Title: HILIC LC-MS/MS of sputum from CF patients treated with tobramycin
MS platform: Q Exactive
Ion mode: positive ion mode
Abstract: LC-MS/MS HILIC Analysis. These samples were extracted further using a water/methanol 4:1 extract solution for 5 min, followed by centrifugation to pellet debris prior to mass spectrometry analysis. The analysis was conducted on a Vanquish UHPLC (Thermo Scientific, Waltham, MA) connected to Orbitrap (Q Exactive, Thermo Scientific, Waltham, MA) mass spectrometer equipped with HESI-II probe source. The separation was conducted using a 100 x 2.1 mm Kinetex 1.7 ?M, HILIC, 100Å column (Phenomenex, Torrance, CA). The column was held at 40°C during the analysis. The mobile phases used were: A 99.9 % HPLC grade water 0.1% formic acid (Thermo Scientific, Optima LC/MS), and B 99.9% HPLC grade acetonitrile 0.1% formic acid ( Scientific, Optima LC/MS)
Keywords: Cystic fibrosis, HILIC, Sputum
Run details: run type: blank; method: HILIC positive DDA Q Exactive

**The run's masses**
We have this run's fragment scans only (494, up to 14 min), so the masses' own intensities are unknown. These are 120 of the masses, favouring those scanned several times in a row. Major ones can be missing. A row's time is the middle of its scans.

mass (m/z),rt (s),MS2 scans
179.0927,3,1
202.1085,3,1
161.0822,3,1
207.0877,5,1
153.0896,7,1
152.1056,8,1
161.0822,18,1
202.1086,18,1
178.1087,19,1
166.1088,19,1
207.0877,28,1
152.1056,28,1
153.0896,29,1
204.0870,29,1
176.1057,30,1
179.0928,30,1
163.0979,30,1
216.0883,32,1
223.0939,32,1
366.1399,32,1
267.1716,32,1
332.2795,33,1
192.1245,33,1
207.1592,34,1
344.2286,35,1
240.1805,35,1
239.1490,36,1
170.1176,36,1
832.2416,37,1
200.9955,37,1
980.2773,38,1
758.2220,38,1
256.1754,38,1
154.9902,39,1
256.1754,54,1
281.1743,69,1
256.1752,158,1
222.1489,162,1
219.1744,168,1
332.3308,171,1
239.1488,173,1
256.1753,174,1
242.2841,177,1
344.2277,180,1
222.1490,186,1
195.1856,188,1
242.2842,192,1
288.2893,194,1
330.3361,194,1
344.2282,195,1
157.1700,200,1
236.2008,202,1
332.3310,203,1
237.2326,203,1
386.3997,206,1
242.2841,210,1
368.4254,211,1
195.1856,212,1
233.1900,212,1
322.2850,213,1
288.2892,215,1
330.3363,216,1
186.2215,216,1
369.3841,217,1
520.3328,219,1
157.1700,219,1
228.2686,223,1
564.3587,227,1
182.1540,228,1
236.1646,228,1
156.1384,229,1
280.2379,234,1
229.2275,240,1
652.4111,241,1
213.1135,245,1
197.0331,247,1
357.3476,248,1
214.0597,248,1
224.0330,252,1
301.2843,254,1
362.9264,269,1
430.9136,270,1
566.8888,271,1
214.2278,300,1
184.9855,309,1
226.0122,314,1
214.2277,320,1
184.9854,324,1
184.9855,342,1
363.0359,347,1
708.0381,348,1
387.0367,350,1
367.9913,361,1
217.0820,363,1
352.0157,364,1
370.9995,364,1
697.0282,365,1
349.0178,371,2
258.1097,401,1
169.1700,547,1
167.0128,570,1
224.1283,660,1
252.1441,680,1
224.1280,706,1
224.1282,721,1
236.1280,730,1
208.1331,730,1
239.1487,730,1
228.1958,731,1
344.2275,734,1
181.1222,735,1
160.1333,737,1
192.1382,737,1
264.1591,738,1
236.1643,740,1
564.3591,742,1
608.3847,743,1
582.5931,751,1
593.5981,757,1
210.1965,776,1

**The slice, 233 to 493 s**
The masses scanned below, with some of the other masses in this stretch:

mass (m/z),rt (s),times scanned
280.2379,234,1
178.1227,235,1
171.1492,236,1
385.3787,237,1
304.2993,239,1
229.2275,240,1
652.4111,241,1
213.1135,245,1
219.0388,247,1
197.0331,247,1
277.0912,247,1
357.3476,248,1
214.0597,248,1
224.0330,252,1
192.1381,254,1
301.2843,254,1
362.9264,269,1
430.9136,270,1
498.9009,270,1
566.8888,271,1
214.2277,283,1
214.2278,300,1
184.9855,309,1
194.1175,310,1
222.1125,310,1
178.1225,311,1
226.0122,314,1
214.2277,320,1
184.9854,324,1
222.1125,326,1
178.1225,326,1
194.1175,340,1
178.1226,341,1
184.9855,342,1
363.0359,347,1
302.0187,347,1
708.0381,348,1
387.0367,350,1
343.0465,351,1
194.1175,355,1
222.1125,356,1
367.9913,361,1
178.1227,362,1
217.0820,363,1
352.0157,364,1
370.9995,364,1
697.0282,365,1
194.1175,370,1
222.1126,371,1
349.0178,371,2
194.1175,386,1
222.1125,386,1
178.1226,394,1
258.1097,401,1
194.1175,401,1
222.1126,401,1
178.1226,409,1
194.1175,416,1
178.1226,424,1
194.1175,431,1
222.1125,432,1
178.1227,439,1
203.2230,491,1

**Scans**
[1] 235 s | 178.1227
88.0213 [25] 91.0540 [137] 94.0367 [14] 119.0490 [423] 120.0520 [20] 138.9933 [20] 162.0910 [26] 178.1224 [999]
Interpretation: The ion is C11H16NO+.

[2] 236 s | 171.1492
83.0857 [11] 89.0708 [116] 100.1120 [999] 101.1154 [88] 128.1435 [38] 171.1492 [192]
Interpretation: Ion C9H19N2O+, likely [M+H]+ of C9H18N2O; structure open. Likely class: Carboxylic acids and derivatives.
Candidates for C9H18N2O [M+H]+, with the chance of each:
- 1-Cyclohexyl-3-ethylurea, CCNC(=O)NC1CCCCC1: 6%
- 2-amino-N-cyclohexylpropanamide, CC(N)C(=O)NC1CCCCC1: 4%
- something else: 90%

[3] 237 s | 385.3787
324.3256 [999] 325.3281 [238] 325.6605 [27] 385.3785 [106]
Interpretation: The ion is C23H49N2O2+.
Candidates for C23H48N2O2 [M+H]+, with the chance of each:
- N,N-dimethyl-3-(octadecanoylamino)propan-1-amine oxide, CCCCCCCCCCCCCCCCCC(=O)NCCC[N+](C)(C)[O-]: 24%
- N-[2-(2-hydroxyethylamino)ethyl]nonadecanamide, CCCCCCCCCCCCCCCCCCC(=O)NCCNCCO: 7%
- CC(C)CCCCCCCCCCCCCCC(=O)NCCC[N+](C)(C)[O-]: 6%
- N-[3-(2-hydroxyethylamino)propyl]octadecanamide, CCCCCCCCCCCCCCCCCC(=O)NCCCNCCO: 4%
- something else: 59%

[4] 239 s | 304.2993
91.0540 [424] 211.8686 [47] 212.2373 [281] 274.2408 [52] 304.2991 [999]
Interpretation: The ion is C21H38N+. Likely class: Benzene and substituted derivatives.

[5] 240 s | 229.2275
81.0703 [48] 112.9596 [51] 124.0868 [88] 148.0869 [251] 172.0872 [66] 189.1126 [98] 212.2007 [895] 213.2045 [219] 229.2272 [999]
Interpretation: Ion C13H29N2O+, likely [M+H]+ of C13H28N2O; structure open.
Candidates for C13H28N2O [M+H]+, with the chance of each:
- N-(3-aminopropyl)decanamide, CCCCCCCCCC(=O)NCCCN: 12%
- N-(2-aminoethyl)undecanamide, CCCCCCCCCCC(=O)NCCN: 6%
- CCCCCCCNC(=O)CCCCCN (in silico): 3%
- something else: 79%

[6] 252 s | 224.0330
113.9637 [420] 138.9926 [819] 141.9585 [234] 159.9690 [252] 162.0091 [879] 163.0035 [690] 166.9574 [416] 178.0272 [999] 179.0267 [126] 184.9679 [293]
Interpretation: Probably not a sample metabolite as such: iron adduct ion, FeC4H14N3O4+.

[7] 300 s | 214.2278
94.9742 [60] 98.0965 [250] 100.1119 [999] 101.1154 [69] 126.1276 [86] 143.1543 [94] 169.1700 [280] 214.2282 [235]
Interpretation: Ion C12H28N3+, likely [M+H]+ of C12H27N3; structure open.

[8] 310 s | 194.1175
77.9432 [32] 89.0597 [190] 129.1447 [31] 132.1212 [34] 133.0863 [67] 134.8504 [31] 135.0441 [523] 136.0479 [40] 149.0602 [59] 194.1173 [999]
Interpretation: The ion is C11H16NO2+.

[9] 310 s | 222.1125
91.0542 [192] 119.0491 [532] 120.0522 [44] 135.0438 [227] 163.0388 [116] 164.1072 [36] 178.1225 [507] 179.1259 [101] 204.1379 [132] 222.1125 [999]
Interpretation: The ion is C12H16NO3+.

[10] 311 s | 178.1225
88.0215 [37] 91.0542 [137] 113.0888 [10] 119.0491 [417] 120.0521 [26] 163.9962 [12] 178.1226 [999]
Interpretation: Fragment formulas: 119.0491 C8H7O+, 91.0542 C7H7+. The ion is C11H16NO+.

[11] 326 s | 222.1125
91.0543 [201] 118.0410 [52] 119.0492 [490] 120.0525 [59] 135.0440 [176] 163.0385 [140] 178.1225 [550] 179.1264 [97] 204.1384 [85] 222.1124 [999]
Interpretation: The ion is C12H16NO3+.

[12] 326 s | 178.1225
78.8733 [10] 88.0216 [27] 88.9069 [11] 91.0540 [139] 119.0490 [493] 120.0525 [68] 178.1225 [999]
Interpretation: Assigned ions: 119.0490 C8H7O+, 91.0540 C7H7+. The ion is C11H16NO+.

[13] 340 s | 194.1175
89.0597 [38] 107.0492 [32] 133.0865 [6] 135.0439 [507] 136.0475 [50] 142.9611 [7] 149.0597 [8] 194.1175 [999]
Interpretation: The ion is C11H16NO2+.

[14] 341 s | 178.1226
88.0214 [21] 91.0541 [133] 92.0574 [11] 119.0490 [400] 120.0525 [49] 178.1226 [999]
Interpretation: Assigned ions: 119.0490 C8H7O+, 91.0541 C7H7+. The ion is C11H16NO+.
Candidates for C11H16NO [M]+, with the chance of each:
- trimethyl(phenacyl)azanium, C[N+](C)(C)CC(=O)c1ccccc1: 15%
- (2-formylphenyl)methyl-trimethylazanium, C[N+](C)(C)Cc1ccccc1C=O: 5%
- something else: 80%

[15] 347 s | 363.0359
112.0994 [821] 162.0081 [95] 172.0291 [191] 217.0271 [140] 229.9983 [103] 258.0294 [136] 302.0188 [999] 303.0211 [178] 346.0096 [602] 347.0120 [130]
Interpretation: Fragment formulas: 346.0096 C13H10NNaO7P+, 302.0188 C12H10NNaO5P+, 258.0294 C11H10NNaO3P+, 229.9983 C9H6NNaO3P+. Level 4: C13H13N2O7P | [M+Na]+.

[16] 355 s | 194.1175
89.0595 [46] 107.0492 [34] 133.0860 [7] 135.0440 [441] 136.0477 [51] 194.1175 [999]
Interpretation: The ion is C11H16NO2+.

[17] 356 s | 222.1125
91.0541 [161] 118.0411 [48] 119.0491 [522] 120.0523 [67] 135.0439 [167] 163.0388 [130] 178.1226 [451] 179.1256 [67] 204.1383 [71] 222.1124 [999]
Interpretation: Peaks explained: 178.1226 C11H16NO+, 163.0388 C9H7O3+, 135.0439 C8H7O2+, 119.0491 C8H7O+, 91.0541 C7H7+. The ion is C12H16NO3+.

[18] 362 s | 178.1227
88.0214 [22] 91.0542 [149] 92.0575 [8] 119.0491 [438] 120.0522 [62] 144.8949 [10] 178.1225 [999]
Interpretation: The ion is C11H16NO+.

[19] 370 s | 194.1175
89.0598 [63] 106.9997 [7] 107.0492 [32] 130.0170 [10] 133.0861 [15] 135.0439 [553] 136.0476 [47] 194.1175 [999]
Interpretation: Assigned product ions: 135.0439 C8H7O2+, 107.0492 C7H7O+. The ion is C11H16NO2+.

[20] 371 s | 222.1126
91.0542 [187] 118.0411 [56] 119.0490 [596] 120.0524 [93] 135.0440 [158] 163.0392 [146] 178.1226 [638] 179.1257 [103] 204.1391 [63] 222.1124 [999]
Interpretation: The ion is C12H16NO3+.

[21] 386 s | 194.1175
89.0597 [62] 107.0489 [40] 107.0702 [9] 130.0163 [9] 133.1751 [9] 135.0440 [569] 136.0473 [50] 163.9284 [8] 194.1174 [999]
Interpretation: Fragment formulas: 135.0440 C8H7O2+, 107.0489 C7H7O+. The ion is C11H16NO2+.

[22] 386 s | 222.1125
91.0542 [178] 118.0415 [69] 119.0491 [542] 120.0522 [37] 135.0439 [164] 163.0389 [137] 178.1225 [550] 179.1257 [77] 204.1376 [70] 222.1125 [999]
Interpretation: Peaks explained: 178.1225 C11H16NO+, 119.0491 C8H7O+, 91.0542 C7H7+. The ion is C12H16NO3+.

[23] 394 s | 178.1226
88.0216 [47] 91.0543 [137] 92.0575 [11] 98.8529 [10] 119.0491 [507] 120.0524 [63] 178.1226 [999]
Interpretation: The ion is C11H16NO+.

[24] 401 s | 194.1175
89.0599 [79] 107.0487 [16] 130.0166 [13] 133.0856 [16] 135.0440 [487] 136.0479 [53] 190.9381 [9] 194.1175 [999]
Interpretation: The ion is C11H16NO2+.

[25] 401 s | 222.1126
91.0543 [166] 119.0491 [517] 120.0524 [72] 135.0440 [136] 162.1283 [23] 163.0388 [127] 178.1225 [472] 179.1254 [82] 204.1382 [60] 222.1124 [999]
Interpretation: The ion is C12H16NO3+.

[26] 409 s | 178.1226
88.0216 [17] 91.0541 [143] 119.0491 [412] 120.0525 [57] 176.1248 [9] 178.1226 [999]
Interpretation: The ion is C11H16NO+.
Candidates for C11H16NO [M]+, with the chance of each:
- trimethyl(phenacyl)azanium, C[N+](C)(C)CC(=O)c1ccccc1: 15%
- (2-formylphenyl)methyl-trimethylazanium, C[N+](C)(C)Cc1ccccc1C=O: 5%
- something else: 80%

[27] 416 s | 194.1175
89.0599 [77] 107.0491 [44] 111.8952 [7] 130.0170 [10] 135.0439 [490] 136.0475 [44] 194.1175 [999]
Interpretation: Peaks explained: 135.0439 C8H7O2+, 107.0491 C7H7O+. The ion is C11H16NO2+.

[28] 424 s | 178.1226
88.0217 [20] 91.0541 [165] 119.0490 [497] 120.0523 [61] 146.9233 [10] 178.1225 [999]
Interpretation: The ion is C11H16NO+.
Candidates for C11H16NO [M]+, with the chance of each:
- trimethyl(phenacyl)azanium, C[N+](C)(C)CC(=O)c1ccccc1: 15%
- (2-formylphenyl)methyl-trimethylazanium, C[N+](C)(C)Cc1ccccc1C=O: 5%
- something else: 80%

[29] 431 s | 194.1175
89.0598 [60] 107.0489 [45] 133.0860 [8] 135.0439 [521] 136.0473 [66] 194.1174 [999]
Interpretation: The ion is C11H16NO2+.

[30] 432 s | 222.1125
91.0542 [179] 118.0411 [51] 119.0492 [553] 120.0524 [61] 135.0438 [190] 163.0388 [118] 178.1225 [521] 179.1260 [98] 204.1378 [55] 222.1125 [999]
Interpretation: The ion is C12H16NO3+.

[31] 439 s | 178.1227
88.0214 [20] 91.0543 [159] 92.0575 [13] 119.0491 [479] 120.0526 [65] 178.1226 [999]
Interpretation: The ion is C11H16NO+.
Candidates for C11H16NO [M]+, with the chance of each:
- trimethyl(phenacyl)azanium, C[N+](C)(C)CC(=O)c1ccccc1: 15%
- (2-formylphenyl)methyl-trimethylazanium, C[N+](C)(C)Cc1ccccc1C=O: 5%
- something else: 80%

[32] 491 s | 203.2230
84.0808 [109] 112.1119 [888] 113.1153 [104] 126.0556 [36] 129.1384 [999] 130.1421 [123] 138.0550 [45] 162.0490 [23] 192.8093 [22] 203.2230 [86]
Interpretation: Likely Spermine, NCCCNCCCCNCCCN (C10H26N4, [M+H]+). Some main peaks are unassigned, so the spectrum may be mixed.

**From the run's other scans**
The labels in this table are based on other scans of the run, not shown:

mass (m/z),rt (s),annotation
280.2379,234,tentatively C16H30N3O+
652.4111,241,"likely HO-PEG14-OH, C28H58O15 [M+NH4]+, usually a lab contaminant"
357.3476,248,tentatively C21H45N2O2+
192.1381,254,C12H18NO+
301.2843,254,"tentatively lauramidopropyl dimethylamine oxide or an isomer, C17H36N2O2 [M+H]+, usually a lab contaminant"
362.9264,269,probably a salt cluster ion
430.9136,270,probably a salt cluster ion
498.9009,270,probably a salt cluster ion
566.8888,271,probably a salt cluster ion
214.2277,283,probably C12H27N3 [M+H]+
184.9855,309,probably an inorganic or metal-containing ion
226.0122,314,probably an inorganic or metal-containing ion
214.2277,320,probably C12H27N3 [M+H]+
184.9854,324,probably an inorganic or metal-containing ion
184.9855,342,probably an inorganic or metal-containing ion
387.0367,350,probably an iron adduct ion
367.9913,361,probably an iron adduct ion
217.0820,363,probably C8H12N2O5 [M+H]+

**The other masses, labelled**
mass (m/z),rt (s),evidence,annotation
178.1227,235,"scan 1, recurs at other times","C11H16NO+ (perhaps background, or a peak's tail)"
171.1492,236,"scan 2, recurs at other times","probably C9H18N2O [M+H]+ (perhaps background, or a peak's tail)"
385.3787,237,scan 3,C23H49N2O2+
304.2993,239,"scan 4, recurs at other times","C21H38N+ (perhaps background, or a peak's tail)"
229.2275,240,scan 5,probably C13H28N2O [M+H]+
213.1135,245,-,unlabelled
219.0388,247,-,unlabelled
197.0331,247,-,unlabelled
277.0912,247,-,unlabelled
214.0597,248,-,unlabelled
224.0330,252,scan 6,probably an iron adduct ion
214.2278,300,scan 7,probably C12H27N3 [M+H]+
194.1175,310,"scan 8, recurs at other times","C11H16NO2+ (perhaps background, or a peak's tail)"
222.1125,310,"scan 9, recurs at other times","C12H16NO3+ (perhaps background, or a peak's tail)"
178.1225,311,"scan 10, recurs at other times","C11H16NO+ (perhaps background, or a peak's tail)"
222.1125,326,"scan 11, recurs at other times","C12H16NO3+ (perhaps background, or a peak's tail)"
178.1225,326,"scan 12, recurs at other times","C11H16NO+ (perhaps background, or a peak's tail)"
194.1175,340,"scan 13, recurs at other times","C11H16NO2+ (perhaps background, or a peak's tail)"
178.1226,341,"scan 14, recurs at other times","C11H16NO+ (perhaps background, or a peak's tail)"
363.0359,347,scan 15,probably C13H13N2O7P [M+Na]+
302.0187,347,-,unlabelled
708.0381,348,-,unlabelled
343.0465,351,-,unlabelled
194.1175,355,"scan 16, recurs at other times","C11H16NO2+ (perhaps background, or a peak's tail)"
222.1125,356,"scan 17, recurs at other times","C12H16NO3+ (perhaps background, or a peak's tail)"
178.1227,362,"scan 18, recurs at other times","C11H16NO+ (perhaps background, or a peak's tail)"
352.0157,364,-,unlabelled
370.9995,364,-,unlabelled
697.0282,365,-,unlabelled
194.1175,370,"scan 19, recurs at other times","C11H16NO2+ (perhaps background, or a peak's tail)"
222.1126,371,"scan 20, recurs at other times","C12H16NO3+ (perhaps background, or a peak's tail)"
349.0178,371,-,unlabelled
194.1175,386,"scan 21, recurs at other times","C11H16NO2+ (perhaps background, or a peak's tail)"
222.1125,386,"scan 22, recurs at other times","C12H16NO3+ (perhaps background, or a peak's tail)"
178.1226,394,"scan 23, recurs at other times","C11H16NO+ (perhaps background, or a peak's tail)"
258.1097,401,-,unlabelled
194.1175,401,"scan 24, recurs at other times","C11H16NO2+ (perhaps background, or a peak's tail)"
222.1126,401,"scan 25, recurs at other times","C12H16NO3+ (perhaps background, or a peak's tail)"
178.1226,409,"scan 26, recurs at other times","C11H16NO+ (perhaps background, or a peak's tail)"
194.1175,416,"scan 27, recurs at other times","C11H16NO2+ (perhaps background, or a peak's tail)"
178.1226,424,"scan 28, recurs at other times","C11H16NO+ (perhaps background, or a peak's tail)"
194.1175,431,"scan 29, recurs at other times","C11H16NO2+ (perhaps background, or a peak's tail)"
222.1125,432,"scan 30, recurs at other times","C12H16NO3+ (perhaps background, or a peak's tail)"
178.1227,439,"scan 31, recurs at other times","C11H16NO+ (perhaps background, or a peak's tail)"
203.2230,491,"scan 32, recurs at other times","likely Spermine, C10H26N4 [M+H]+ (the spectrum may be mixed) (perhaps background, or a peak's tail)"